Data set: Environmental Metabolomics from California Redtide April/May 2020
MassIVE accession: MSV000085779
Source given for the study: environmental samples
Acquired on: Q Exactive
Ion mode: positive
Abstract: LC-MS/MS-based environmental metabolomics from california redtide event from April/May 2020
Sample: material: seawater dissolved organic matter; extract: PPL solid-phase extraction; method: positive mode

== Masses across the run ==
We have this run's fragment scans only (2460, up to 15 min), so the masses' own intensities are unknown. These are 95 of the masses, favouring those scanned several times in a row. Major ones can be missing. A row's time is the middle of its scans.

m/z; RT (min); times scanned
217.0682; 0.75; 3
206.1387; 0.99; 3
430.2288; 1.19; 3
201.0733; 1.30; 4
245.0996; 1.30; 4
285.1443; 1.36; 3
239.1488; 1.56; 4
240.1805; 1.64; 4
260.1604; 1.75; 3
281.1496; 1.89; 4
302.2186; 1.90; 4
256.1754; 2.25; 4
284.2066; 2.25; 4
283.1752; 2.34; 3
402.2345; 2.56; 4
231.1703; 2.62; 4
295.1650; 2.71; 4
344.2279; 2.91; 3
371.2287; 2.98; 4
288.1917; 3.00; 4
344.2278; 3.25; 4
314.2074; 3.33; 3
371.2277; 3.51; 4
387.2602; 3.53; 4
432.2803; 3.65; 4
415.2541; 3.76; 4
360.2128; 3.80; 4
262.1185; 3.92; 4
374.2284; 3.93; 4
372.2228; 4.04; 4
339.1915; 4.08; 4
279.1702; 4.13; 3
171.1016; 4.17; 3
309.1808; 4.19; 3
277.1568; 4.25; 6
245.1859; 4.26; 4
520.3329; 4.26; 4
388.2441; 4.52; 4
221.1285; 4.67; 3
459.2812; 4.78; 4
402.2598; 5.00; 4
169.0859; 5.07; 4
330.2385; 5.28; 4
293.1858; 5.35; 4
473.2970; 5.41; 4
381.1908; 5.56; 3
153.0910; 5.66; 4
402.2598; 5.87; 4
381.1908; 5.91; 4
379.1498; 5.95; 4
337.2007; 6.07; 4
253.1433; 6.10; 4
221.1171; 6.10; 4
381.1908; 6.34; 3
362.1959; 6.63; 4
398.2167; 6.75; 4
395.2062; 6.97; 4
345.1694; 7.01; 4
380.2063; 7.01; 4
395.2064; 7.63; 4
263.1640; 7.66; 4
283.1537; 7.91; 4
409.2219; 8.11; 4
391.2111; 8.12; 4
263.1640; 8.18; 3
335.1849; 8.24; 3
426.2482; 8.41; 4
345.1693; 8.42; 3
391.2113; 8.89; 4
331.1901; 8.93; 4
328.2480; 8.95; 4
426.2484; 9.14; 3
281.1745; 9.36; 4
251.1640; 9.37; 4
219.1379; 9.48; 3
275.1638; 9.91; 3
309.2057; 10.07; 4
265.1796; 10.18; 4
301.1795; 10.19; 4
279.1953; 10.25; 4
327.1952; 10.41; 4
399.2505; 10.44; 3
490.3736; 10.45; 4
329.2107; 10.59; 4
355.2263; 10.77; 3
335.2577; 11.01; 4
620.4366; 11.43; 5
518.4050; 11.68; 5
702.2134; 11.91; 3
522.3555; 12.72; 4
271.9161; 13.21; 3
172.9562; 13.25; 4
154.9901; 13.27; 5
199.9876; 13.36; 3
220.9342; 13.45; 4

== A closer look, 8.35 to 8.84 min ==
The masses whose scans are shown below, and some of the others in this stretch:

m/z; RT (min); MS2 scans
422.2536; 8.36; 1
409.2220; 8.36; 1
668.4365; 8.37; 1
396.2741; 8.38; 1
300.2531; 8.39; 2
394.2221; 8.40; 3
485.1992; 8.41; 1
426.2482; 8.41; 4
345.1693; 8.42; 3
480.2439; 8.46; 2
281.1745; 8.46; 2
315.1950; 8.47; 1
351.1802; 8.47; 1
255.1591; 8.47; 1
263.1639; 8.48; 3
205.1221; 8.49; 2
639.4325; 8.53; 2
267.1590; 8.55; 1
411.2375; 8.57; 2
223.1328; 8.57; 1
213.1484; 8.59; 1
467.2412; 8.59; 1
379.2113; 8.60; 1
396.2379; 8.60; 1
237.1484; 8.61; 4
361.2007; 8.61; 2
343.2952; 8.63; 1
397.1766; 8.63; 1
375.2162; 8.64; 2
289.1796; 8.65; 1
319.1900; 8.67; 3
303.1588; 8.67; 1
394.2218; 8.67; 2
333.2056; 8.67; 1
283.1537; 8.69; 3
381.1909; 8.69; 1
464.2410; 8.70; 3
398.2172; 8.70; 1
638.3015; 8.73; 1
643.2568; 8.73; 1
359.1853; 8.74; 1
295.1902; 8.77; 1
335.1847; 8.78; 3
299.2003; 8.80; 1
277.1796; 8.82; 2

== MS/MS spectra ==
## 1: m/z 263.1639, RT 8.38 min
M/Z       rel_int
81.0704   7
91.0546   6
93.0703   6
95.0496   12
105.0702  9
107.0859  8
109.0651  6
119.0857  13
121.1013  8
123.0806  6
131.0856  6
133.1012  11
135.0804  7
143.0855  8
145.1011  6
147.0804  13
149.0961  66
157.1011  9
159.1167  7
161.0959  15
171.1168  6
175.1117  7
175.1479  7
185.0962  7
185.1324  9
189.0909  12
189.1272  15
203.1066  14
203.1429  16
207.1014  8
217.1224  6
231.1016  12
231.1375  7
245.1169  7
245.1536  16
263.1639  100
C16H23O3+; most likely C16H22O3 as [M+H]+. No structure assigned. (p = 0.72).
Annotated peaks: 81.0704 = C6H9+; 91.0546 = C7H7+; 93.0703 = C7H9+; 95.0496 = C6H7O+; 105.0702 = C8H9+; 107.0859 = C8H11+; 109.0651 = C7H9O+; 119.0857 = C9H11+; 123.0806 = C8H11O+; 143.0855 = C11H11+; 147.0804 = C10H11O+; 149.0961 = C10H13O+; 157.1011 = C12H13+; 159.1167 = C12H15+; 161.0959 = C11H13O+; 171.1168 = C13H15+; 175.1117 = C12H15O+; 175.1479 = C13H19+; 185.0962 = C13H13O+; 185.1324 = C14H17+; 189.0909 = C12H13O2+; 189.1272 = C13H17O+; 203.1066 = C13H15O2+; 203.1429 = C14H19O+; 207.1014 = C12H15O3+; 217.1224 = C14H17O2+; 231.1375 = C15H19O2+; 245.1536 = C16H21O2+; 263.1639 = C16H23O3+ precursor

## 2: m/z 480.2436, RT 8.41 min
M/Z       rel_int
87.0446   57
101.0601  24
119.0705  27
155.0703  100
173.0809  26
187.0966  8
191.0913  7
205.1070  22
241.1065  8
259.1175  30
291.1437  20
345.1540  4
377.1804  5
C21H38NO11+; most likely C21H34O11 as [M+NH4]+. No structure assigned. (p = 0.99). Likely class: Carboxylic acids and derivatives.
Annotated peaks: 87.0446 = C4H7O2+; 101.0601 = C5H9O2+; 119.0705 = C5H11O3+; 155.0703 = C8H11O3+; 173.0809 = C8H13O4+; 187.0966 = C9H15O4+; 191.0913 = C8H15O5+; 205.1070 = C9H17O5+; 241.1065 = C12H17O5+; 259.1175 = C12H19O6+; 291.1437 = C13H23O7+; 345.1540 = C16H25O8+; 377.1804 = C17H29O9+
Chance of each structure for C21H34O11 [M+NH4]+: COC(=O)CC(C)OC(=O)CC(C)OC(=O)CC(C)OC(=O)CC(C)OC(=O)CC(C)O (in silico), p=0.18; something else, p=0.82

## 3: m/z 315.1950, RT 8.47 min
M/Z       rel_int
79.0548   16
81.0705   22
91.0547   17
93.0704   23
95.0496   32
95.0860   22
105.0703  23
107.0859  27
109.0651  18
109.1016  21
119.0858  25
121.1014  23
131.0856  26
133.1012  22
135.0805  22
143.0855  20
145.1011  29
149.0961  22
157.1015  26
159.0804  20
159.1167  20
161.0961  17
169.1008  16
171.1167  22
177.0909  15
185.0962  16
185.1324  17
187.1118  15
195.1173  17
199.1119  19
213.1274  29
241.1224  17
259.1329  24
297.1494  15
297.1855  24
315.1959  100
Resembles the [M+H]+ spectrum of 9-hydroxy-1,4a-dimethyl-7-propan-2-yl-2,3,4,9,10,10a-hexahydrophenanthrene-1-carboxylic acid (CC(C)c1ccc2c(c1)C(O)CC1C(C)(C(=O)O)CCCC21C, m/z 317.2111); the precursor differs by -H2. Ion C20H27O3+, neutral C20H26O3. The scaffold is a hypothesis.
Annotated peaks: 79.0548 = C6H7+; 81.0705 = C6H9+; 91.0547 = C7H7+; 93.0704 = C7H9+; 95.0496 = C6H7O+; 95.0860 = C7H11+; 105.0703 = C8H9+; 107.0859 = C8H11+; 109.1016 = C8H13+; 119.0858 = C9H11+; 143.0855 = C11H11+; 149.0961 = C10H13O+; 157.1015 = C12H13+; 159.0804 = C11H11O+; 159.1167 = C12H15+; 161.0961 = C11H13O+; 169.1008 = C13H13+; 171.1167 = C13H15+; 185.0962 = C13H13O+; 185.1324 = C14H17+; 187.1118 = C13H15O+; 195.1173 = C15H15+; 199.1119 = C14H15O+; 213.1274 = C15H17O+; 315.1959 = C20H27O3+ precursor

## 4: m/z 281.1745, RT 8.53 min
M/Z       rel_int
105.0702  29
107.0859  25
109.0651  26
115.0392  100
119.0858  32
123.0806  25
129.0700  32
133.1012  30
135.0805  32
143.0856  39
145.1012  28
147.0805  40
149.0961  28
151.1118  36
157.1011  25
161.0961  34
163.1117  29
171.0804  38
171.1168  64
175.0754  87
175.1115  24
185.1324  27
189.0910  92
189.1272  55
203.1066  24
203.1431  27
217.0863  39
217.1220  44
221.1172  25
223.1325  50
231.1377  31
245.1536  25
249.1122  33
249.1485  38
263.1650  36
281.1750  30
Ion formula C16H25O4+; adduct and structure open. (p = 1.00).
Annotated peaks: 105.0702 = C8H9+; 107.0859 = C8H11+; 109.0651 = C7H9O+; 115.0392 = C5H7O3+; 119.0858 = C9H11+; 123.0806 = C8H11O+; 129.0700 = C10H9+; 143.0856 = C11H11+; 147.0805 = C10H11O+; 149.0961 = C10H13O+; 151.1118 = C10H15O+; 161.0961 = C11H13O+; 163.1117 = C11H15O+; 171.1168 = C13H15+; 175.1115 = C12H15O+; 185.1324 = C14H17+; 189.1272 = C13H17O+; 203.1066 = C13H15O2+; 203.1431 = C14H19O+; 217.1220 = C14H17O2+; 221.1172 = C13H17O3+; 223.1325 = C13H19O3+; 231.1377 = C15H19O2+; 245.1536 = C16H21O2+; 249.1485 = C15H21O3+; 263.1650 = C16H23O3+; 281.1750 = C16H25O4+ precursor

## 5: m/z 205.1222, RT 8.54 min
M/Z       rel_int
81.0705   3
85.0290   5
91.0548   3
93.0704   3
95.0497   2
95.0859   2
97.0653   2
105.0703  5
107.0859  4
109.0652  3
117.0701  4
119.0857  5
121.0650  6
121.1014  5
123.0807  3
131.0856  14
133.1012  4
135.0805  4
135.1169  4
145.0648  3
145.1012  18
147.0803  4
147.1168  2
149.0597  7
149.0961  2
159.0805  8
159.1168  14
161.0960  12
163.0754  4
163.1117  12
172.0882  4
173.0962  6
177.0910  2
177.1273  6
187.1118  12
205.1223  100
Ion formula C13H17O2+; adduct and structure open. (p = 1.00).
Annotated peaks: 81.0705 = C6H9+; 85.0290 = C4H5O2+; 91.0548 = C7H7+; 93.0704 = C7H9+; 95.0497 = C6H7O+; 95.0859 = C7H11+; 97.0653 = C6H9O+; 105.0703 = C8H9+; 107.0859 = C8H11+; 109.0652 = C7H9O+; 117.0701 = C9H9+; 119.0857 = C9H11+; 121.0650 = C8H9O+; 123.0807 = C8H11O+; 135.1169 = C10H15+; 145.0648 = C10H9O+; 147.0803 = C10H11O+; 147.1168 = C11H15+; 149.0597 = C9H9O2+; 149.0961 = C10H13O+; 159.0805 = C11H11O+; 159.1168 = C12H15+; 161.0960 = C11H13O+; 163.0754 = C10H11O2+; 163.1117 = C11H15O+; 172.0882 = C12H12O+•; 173.0962 = C12H13O+; 177.0910 = C11H13O2+; 177.1273 = C12H17O+; 187.1118 = C13H15O+; 205.1223 = C13H17O2+ precursor

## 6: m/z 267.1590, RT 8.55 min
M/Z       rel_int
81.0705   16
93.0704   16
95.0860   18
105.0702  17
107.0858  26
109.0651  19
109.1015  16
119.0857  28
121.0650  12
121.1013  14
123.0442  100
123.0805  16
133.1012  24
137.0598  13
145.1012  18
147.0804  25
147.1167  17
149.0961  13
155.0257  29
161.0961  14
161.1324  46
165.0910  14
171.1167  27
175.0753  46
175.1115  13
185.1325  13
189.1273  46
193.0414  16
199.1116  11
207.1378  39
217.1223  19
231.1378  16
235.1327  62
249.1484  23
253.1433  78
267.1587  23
Ion formula C15H23O4+; adduct and structure open. (p = 1.00).
Annotated peaks: 81.0705 = C6H9+; 93.0704 = C7H9+; 95.0860 = C7H11+; 105.0702 = C8H9+; 107.0858 = C8H11+; 109.0651 = C7H9O+; 109.1015 = C8H13+; 119.0857 = C9H11+; 121.0650 = C8H9O+; 123.0442 = C7H7O2+; 123.0805 = C8H11O+; 137.0598 = C8H9O2+; 147.0804 = C10H11O+; 147.1167 = C11H15+; 149.0961 = C10H13O+; 161.0961 = C11H13O+; 161.1324 = C12H17+; 165.0910 = C10H13O2+; 171.1167 = C13H15+; 175.1115 = C12H15O+; 185.1325 = C14H17+; 189.1273 = C13H17O+; 199.1116 = C14H15O+; 207.1378 = C13H19O2+; 217.1223 = C14H17O2+; 231.1378 = C15H19O2+; 235.1327 = C14H19O3+; 249.1484 = C15H21O3+; 253.1433 = C14H21O4+; 267.1587 = C15H23O4+ precursor

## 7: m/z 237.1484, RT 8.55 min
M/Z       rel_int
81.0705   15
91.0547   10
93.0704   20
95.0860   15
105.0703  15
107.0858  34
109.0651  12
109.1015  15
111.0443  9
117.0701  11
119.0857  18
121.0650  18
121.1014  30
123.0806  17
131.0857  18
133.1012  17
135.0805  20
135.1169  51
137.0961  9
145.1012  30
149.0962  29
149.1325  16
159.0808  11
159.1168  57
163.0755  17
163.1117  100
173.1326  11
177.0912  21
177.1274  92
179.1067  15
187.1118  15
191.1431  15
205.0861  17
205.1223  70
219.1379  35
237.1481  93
C14H21O3+; most likely C14H20O3 as [M+H]+. No structure assigned. (p = 0.89).
Annotated peaks: 81.0705 = C6H9+; 91.0547 = C7H7+; 93.0704 = C7H9+; 95.0860 = C7H11+; 105.0703 = C8H9+; 107.0858 = C8H11+; 109.0651 = C7H9O+; 109.1015 = C8H13+; 111.0443 = C6H7O2+; 117.0701 = C9H9+; 119.0857 = C9H11+; 121.0650 = C8H9O+; 123.0806 = C8H11O+; 135.1169 = C10H15+; 137.0961 = C9H13O+; 149.0962 = C10H13O+; 149.1325 = C11H17+; 159.0808 = C11H11O+; 159.1168 = C12H15+; 163.0755 = C10H11O2+; 163.1117 = C11H15O+; 173.1326 = C13H17+; 177.0912 = C11H13O2+; 177.1274 = C12H17O+; 179.1067 = C11H15O2+; 187.1118 = C13H15O+; 191.1431 = C13H19O+; 205.1223 = C13H17O2+; 219.1379 = C14H19O2+; 237.1481 = C14H21O3+ precursor

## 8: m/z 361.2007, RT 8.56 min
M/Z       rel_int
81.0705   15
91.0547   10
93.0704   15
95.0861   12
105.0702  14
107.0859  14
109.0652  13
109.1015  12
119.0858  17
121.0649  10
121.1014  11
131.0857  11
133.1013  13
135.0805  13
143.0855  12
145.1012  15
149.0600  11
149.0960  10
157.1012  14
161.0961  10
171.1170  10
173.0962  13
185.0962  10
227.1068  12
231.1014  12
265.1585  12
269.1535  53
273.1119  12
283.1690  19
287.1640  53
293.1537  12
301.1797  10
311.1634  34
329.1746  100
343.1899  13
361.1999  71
Ion formula C21H29O5+; adduct and structure open. (p = 1.00).
Annotated peaks: 81.0705 = C6H9+; 91.0547 = C7H7+; 93.0704 = C7H9+; 95.0861 = C7H11+; 105.0702 = C8H9+; 107.0859 = C8H11+; 109.0652 = C7H9O+; 109.1015 = C8H13+; 119.0858 = C9H11+; 121.0649 = C8H9O+; 143.0855 = C11H11+; 149.0600 = C9H9O2+; 149.0960 = C10H13O+; 157.1012 = C12H13+; 161.0961 = C11H13O+; 171.1170 = C13H15+; 173.0962 = C12H13O+; 185.0962 = C13H13O+; 227.1068 = C15H15O2+; 231.1014 = C14H15O3+; 265.1585 = C19H21O+; 269.1535 = C18H21O2+; 273.1119 = C16H17O4+; 283.1690 = C19H23O2+; 287.1640 = C18H23O3+; 293.1537 = C20H21O2+; 301.1797 = C19H25O3+; 329.1746 = C20H25O4+; 343.1899 = C21H27O4+; 361.1999 = C21H29O5+ precursor

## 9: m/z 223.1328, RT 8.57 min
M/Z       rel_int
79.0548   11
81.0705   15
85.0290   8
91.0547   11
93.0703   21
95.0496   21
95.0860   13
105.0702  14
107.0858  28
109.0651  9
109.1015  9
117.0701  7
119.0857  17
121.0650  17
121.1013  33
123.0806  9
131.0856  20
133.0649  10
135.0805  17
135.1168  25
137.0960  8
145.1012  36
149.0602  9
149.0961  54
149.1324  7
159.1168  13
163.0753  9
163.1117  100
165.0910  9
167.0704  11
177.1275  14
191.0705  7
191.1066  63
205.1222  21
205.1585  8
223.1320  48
Level 3: related to the [M+H]+ ion of Methyl jasmonate, CCC=CCC1C(=O)CCC1CC(=O)OC, with -H2 (-2.0157 Da). That gives C13H18O3 ([M+H]+). The formula is firmer than the structure.
Annotated peaks: 79.0548 = C6H7+; 81.0705 = C6H9+; 91.0547 = C7H7+; 93.0703 = C7H9+; 95.0496 = C6H7O+; 95.0860 = C7H11+; 105.0702 = C8H9+; 107.0858 = C8H11+; 109.0651 = C7H9O+; 109.1015 = C8H13+; 117.0701 = C9H9+; 119.0857 = C9H11+; 121.0650 = C8H9O+; 123.0806 = C8H11O+; 149.0602 = C9H9O2+; 149.0961 = C10H13O+; 149.1324 = C11H17+; 159.1168 = C12H15+; 163.0753 = C10H11O2+; 163.1117 = C11H15O+; 165.0910 = C10H13O2+; 167.0704 = C9H11O3+; 191.1066 = C12H15O2+; 205.1222 = C13H17O2+; 223.1320 = C13H19O3+ precursor

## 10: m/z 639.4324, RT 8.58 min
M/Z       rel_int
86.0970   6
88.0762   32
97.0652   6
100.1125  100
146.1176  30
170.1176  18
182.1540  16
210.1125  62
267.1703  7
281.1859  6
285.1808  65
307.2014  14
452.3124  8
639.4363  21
C33H59N4O8+; most likely C33H58N4O8 as [M+H]+. No structure assigned. (p = 0.91). Likely class: Peptidomimetics.
Annotated peaks: 86.0970 = C5H12N+; 88.0762 = C4H10NO+; 97.0652 = C6H9O+; 100.1125 = C6H14N+; 146.1176 = C7H16NO2+; 170.1176 = C9H16NO2+; 182.1540 = C11H20NO+; 210.1125 = C11H16NO3+; 267.1703 = C14H23N2O3+; 281.1859 = C15H25N2O3+; 285.1808 = C14H25N2O4+; 307.2014 = C17H27N2O3+; 452.3124 = C24H42N3O5+; 639.4363 = C33H59N4O8+ precursor

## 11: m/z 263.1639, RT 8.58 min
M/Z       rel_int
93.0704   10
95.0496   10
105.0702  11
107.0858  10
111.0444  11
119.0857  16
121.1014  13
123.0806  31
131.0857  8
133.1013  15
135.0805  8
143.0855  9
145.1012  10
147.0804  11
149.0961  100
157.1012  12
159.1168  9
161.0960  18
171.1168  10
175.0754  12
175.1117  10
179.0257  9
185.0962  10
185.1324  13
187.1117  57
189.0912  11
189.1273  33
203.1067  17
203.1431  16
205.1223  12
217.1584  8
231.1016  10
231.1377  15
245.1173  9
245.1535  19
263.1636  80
Ion formula C16H23O3+; adduct and structure open. (p = 1.00).
Annotated peaks: 93.0704 = C7H9+; 95.0496 = C6H7O+; 105.0702 = C8H9+; 107.0858 = C8H11+; 111.0444 = C6H7O2+; 119.0857 = C9H11+; 123.0806 = C8H11O+; 143.0855 = C11H11+; 147.0804 = C10H11O+; 149.0961 = C10H13O+; 157.1012 = C12H13+; 159.1168 = C12H15+; 161.0960 = C11H13O+; 171.1168 = C13H15+; 175.0754 = C11H11O2+; 175.1117 = C12H15O+; 185.0962 = C13H13O+; 185.1324 = C14H17+; 187.1117 = C13H15O+; 189.0912 = C12H13O2+; 189.1273 = C13H17O+; 203.1067 = C13H15O2+; 203.1431 = C14H19O+; 205.1223 = C13H17O2+; 217.1584 = C15H21O+; 231.1377 = C15H19O2+; 245.1535 = C16H21O2+; 263.1636 = C16H23O3+ precursor

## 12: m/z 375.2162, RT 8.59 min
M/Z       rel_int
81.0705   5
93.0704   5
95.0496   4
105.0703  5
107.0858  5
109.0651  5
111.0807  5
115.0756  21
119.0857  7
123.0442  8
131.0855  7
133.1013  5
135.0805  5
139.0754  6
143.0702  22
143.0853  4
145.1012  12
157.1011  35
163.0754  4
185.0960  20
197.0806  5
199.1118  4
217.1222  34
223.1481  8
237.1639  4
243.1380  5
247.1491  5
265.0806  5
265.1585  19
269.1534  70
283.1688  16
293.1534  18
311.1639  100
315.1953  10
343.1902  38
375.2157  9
Ion formula C22H31O5+; adduct and structure open. (p = 0.99).
Annotated peaks: 81.0705 = C6H9+; 93.0704 = C7H9+; 95.0496 = C6H7O+; 105.0703 = C8H9+; 107.0858 = C8H11+; 109.0651 = C7H9O+; 111.0807 = C7H11O+; 115.0756 = C6H11O2+; 119.0857 = C9H11+; 123.0442 = C7H7O2+; 139.0754 = C8H11O2+; 143.0702 = C7H11O3+; 143.0853 = C11H11+; 157.1011 = C12H13+; 163.0754 = C10H11O2+; 185.0960 = C13H13O+; 197.0806 = C10H13O4+; 199.1118 = C14H15O+; 217.1222 = C14H17O2+; 223.1481 = C17H19+; 237.1639 = C18H21+; 243.1380 = C16H19O2+; 247.1491 = C19H19+; 265.1585 = C19H21O+; 269.1534 = C18H21O2+; 283.1688 = C19H23O2+; 293.1534 = C20H21O2+; 311.1639 = C20H23O3+; 315.1953 = C20H27O3+; 343.1902 = C21H27O4+; 375.2157 = C22H31O5+ precursor

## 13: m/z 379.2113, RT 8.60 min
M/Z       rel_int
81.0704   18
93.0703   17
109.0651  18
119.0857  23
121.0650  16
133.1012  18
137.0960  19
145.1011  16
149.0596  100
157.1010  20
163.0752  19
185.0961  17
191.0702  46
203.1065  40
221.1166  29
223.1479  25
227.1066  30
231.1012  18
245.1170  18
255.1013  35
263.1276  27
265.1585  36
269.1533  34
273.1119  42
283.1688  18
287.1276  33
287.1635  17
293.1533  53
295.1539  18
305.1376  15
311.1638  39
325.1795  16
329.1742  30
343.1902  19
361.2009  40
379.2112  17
Ion formula C21H31O6+; adduct and structure open. (p = 1.00).
Annotated peaks: 81.0704 = C6H9+; 93.0703 = C7H9+; 109.0651 = C7H9O+; 119.0857 = C9H11+; 121.0650 = C8H9O+; 137.0960 = C9H13O+; 149.0596 = C9H9O2+; 157.1010 = C12H13+; 163.0752 = C10H11O2+; 185.0961 = C13H13O+; 191.0702 = C11H11O3+; 203.1065 = C13H15O2+; 221.1166 = C13H17O3+; 231.1012 = C14H15O3+; 245.1170 = C15H17O3+; 263.1276 = C15H19O4+; 265.1585 = C19H21O+; 269.1533 = C18H21O2+; 283.1688 = C19H23O2+; 287.1635 = C18H23O3+; 293.1533 = C20H21O2+; 295.1539 = C16H23O5+; 305.1376 = C17H21O5+; 311.1638 = C20H23O3+; 325.1795 = C21H25O3+; 329.1742 = C20H25O4+; 343.1902 = C21H27O4+; 361.2009 = C21H29O5+; 379.2112 = C21H31O6+ precursor

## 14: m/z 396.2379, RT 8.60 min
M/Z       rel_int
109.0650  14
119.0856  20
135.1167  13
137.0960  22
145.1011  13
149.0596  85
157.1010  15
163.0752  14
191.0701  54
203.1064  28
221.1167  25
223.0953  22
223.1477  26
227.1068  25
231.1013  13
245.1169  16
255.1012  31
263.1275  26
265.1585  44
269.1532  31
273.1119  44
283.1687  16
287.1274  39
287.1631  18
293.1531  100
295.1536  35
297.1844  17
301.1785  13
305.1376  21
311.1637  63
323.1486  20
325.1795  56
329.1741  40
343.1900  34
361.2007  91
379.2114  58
C21H34NO6+; most likely C21H30O6 as [M+NH4]+. No structure assigned. (p = 0.99).
Annotated peaks: 109.0650 = C7H9O+; 119.0856 = C9H11+; 135.1167 = C10H15+; 137.0960 = C9H13O+; 149.0596 = C9H9O2+; 157.1010 = C12H13+; 163.0752 = C10H11O2+; 191.0701 = C11H11O3+; 203.1064 = C13H15O2+; 221.1167 = C13H17O3+; 263.1275 = C15H19O4+; 265.1585 = C19H21O+; 269.1532 = C18H21O2+; 283.1687 = C19H23O2+; 293.1531 = C20H21O2+; 295.1536 = C16H23O5+; 297.1844 = C20H25O2+; 311.1637 = C20H23O3+; 323.1486 = C17H23O6+; 325.1795 = C21H25O3+; 329.1741 = C20H25O4+; 343.1900 = C21H27O4+; 361.2007 = C21H29O5+; 379.2114 = C21H31O6+

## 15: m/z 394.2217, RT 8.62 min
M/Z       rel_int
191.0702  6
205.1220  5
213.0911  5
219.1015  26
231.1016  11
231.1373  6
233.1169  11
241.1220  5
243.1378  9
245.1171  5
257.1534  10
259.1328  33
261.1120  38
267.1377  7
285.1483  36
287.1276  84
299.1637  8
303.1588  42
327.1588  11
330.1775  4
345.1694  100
C21H32NO6+; most likely C21H28O6 as [M+NH4]+. No structure assigned. (p = 0.98).
Annotated peaks: 191.0702 = C11H11O3+; 205.1220 = C13H17O2+; 213.0911 = C14H13O2+; 219.1015 = C13H15O3+; 231.1016 = C14H15O3+; 231.1373 = C15H19O2+; 233.1169 = C14H17O3+; 243.1378 = C16H19O2+; 245.1171 = C15H17O3+; 257.1534 = C17H21O2+; 259.1328 = C16H19O3+; 261.1120 = C15H17O4+; 267.1377 = C18H19O2+; 285.1483 = C18H21O3+; 299.1637 = C19H23O3+; 303.1588 = C18H23O4+; 327.1588 = C20H23O4+; 345.1694 = C20H25O5+

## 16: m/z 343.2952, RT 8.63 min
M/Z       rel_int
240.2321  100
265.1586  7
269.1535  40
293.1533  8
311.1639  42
Ion formula C19H39N2O3+; adduct and structure open. (p = 1.00).
Annotated peaks: 240.2321 = C15H30NO+

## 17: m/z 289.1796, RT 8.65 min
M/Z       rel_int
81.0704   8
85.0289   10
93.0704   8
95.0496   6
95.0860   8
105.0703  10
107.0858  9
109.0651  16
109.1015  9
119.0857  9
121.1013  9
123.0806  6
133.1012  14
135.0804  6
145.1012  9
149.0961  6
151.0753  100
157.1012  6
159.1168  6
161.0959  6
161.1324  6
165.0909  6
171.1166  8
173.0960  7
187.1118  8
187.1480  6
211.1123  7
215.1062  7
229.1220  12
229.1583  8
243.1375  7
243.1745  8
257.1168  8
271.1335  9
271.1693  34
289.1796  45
Ion formula C18H25O3+; adduct and structure open. (p = 1.00).
Annotated peaks: 81.0704 = C6H9+; 85.0289 = C4H5O2+; 93.0704 = C7H9+; 95.0496 = C6H7O+; 95.0860 = C7H11+; 105.0703 = C8H9+; 107.0858 = C8H11+; 109.0651 = C7H9O+; 109.1015 = C8H13+; 119.0857 = C9H11+; 123.0806 = C8H11O+; 149.0961 = C10H13O+; 151.0753 = C9H11O2+; 157.1012 = C12H13+; 159.1168 = C12H15+; 161.0959 = C11H13O+; 161.1324 = C12H17+; 165.0909 = C10H13O2+; 171.1166 = C13H15+; 173.0960 = C12H13O+; 187.1118 = C13H15O+; 187.1480 = C14H19+; 211.1123 = C15H15O+; 215.1062 = C14H15O2+; 229.1220 = C15H17O2+; 229.1583 = C16H21O+; 243.1375 = C16H19O2+; 243.1745 = C17H23O+; 271.1693 = C18H23O2+; 289.1796 = C18H25O3+ precursor

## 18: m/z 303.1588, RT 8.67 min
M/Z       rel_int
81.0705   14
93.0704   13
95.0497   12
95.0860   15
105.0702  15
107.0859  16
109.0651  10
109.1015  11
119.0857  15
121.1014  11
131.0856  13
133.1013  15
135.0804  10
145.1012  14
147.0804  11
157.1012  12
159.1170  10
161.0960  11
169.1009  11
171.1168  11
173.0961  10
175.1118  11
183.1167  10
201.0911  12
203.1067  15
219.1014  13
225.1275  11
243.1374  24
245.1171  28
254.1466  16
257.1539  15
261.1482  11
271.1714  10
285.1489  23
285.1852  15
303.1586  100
Ion formula C18H23O4+; adduct and structure open. (p = 1.00).
Annotated peaks: 81.0705 = C6H9+; 93.0704 = C7H9+; 95.0497 = C6H7O+; 95.0860 = C7H11+; 105.0702 = C8H9+; 107.0859 = C8H11+; 109.0651 = C7H9O+; 109.1015 = C8H13+; 119.0857 = C9H11+; 147.0804 = C10H11O+; 157.1012 = C12H13+; 159.1170 = C12H15+; 161.0960 = C11H13O+; 169.1009 = C13H13+; 171.1168 = C13H15+; 173.0961 = C12H13O+; 175.1118 = C12H15O+; 183.1167 = C14H15+; 201.0911 = C13H13O2+; 203.1067 = C13H15O2+; 219.1014 = C13H15O3+; 225.1275 = C16H17O+; 243.1374 = C16H19O2+; 245.1171 = C15H17O3+; 257.1539 = C17H21O2+; 261.1482 = C16H21O3+; 285.1489 = C18H21O3+; 303.1586 = C18H23O4+ precursor

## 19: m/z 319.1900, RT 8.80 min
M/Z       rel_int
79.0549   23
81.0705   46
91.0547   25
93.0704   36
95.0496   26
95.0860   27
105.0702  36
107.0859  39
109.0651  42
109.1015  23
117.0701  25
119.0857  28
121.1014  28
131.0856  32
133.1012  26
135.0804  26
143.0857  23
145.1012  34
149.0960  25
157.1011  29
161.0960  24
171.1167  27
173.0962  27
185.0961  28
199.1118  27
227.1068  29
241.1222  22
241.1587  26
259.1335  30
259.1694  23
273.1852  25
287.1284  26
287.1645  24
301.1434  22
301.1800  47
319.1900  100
Ion formula C19H27O4+; adduct and structure open. (p = 1.00).
Annotated peaks: 79.0549 = C6H7+; 81.0705 = C6H9+; 91.0547 = C7H7+; 93.0704 = C7H9+; 95.0496 = C6H7O+; 95.0860 = C7H11+; 105.0702 = C8H9+; 107.0859 = C8H11+; 109.0651 = C7H9O+; 109.1015 = C8H13+; 117.0701 = C9H9+; 119.0857 = C9H11+; 143.0857 = C11H11+; 149.0960 = C10H13O+; 157.1011 = C12H13+; 161.0960 = C11H13O+; 171.1167 = C13H15+; 173.0962 = C12H13O+; 185.0961 = C13H13O+; 199.1118 = C14H15O+; 241.1222 = C16H17O2+; 241.1587 = C17H21O+; 259.1335 = C16H19O3+; 259.1694 = C17H23O2+; 273.1852 = C18H25O2+; 287.1645 = C18H23O3+; 301.1800 = C19H25O3+; 319.1900 = C19H27O4+ precursor

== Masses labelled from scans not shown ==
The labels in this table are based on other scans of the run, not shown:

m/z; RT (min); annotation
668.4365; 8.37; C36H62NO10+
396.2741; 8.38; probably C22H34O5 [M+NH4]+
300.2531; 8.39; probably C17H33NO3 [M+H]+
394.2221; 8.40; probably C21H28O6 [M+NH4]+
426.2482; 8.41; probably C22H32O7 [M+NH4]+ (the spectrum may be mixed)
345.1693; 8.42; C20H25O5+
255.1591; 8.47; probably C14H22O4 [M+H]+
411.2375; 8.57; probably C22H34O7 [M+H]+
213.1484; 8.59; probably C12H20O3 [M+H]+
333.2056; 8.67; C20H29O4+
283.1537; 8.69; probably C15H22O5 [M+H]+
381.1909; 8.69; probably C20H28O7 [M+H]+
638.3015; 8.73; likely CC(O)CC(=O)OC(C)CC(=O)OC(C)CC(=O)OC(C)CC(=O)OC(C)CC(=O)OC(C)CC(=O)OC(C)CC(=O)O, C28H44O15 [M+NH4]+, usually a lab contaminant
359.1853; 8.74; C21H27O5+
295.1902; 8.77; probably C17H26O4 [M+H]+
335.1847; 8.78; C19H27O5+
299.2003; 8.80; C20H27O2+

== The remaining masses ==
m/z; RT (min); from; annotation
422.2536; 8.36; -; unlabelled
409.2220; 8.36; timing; probably [M+H]+ of the molecule that gives 426.2482 (C22H32O7)
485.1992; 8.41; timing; probably [M+Na]+ of the molecule that gives 480.2439 (C21H34O11)
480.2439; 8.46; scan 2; probably C21H34O11 [M+NH4]+
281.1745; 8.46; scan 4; C16H25O4+
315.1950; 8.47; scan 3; probably C20H26O3 [M+H]+
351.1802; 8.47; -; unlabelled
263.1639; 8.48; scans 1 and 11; probably C16H22O3 [M+H]+
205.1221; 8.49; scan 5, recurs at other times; C13H17O2+ (perhaps background, or a peak's tail)
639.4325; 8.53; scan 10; probably C33H58N4O8 [M+H]+
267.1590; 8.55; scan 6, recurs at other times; C15H23O4+ (perhaps background, or a peak's tail)
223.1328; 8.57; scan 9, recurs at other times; probably C13H18O3 [M+H]+ (perhaps background, or a peak's tail)
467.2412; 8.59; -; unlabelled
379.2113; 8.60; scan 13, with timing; probably [M+H]+ of the molecule that gives 396.2379 (C21H30O6)
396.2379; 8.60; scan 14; probably C21H30O6 [M+NH4]+
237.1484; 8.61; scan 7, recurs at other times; probably C14H20O3 [M+H]+ (perhaps background, or a peak's tail)
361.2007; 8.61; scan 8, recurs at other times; C21H29O5+ (perhaps background, or a peak's tail)
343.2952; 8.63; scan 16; C19H39N2O3+
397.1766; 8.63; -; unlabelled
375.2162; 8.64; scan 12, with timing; probably [M+H-2H2O]+ of the molecule that gives 411.2375 (C22H34O7)
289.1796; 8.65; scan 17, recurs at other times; C18H25O3+ (perhaps background, or a peak's tail)
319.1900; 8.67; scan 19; C19H27O4+
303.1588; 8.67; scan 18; C18H23O4+
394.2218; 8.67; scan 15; probably C21H28O6 [M+NH4]+
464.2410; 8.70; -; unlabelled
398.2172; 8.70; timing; probably [M+NH4]+ of the molecule that gives 381.1909 (C20H28O7)
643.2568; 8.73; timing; probably [M+Na]+ of the molecule that gives 638.3015 (C28H44O15), usually a lab contaminant
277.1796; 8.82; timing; probably [M+H-H2O]+ of the molecule that gives 295.1902 (C17H26O4)

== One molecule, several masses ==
- At 8.41 min, 2 masses probably come from one molecule, C22H32O7: 426.2482 [M+NH4]+ and 409.2220 [M+H]+.
- At 8.46 min, 2 masses probably come from one molecule, C21H34O11: 480.2439 [M+NH4]+ and 485.1992 [M+Na]+.
- At 8.57 min, 2 masses probably come from one molecule, C22H34O7: 411.2375 [M+H]+ and 375.2162 [M+H-2H2O]+.
- At 8.60 min, 2 masses probably come from one molecule, C21H30O6: 396.2379 [M+NH4]+ and 379.2113 [M+H]+.
- At 8.69 min, 2 masses probably come from one molecule, C20H28O7: 381.1909 [M+H]+ and 398.2172 [M+NH4]+.
- At 8.73 min, 2 masses probably come from one molecule, likely CC(O)CC(=O)OC(C)CC(=O)OC(C)CC(=O)OC(C)CC(=O)OC(C)CC(=O)OC(C)CC(=O)OC(C)CC(=O)O (C28H44O15), usually a lab contaminant: 638.3015 [M+NH4]+ and 643.2568 [M+Na]+.
- At 8.77 min, 2 masses probably come from one molecule, C17H26O4: 295.1902 [M+H]+ and 277.1796 [M+H-H2O]+.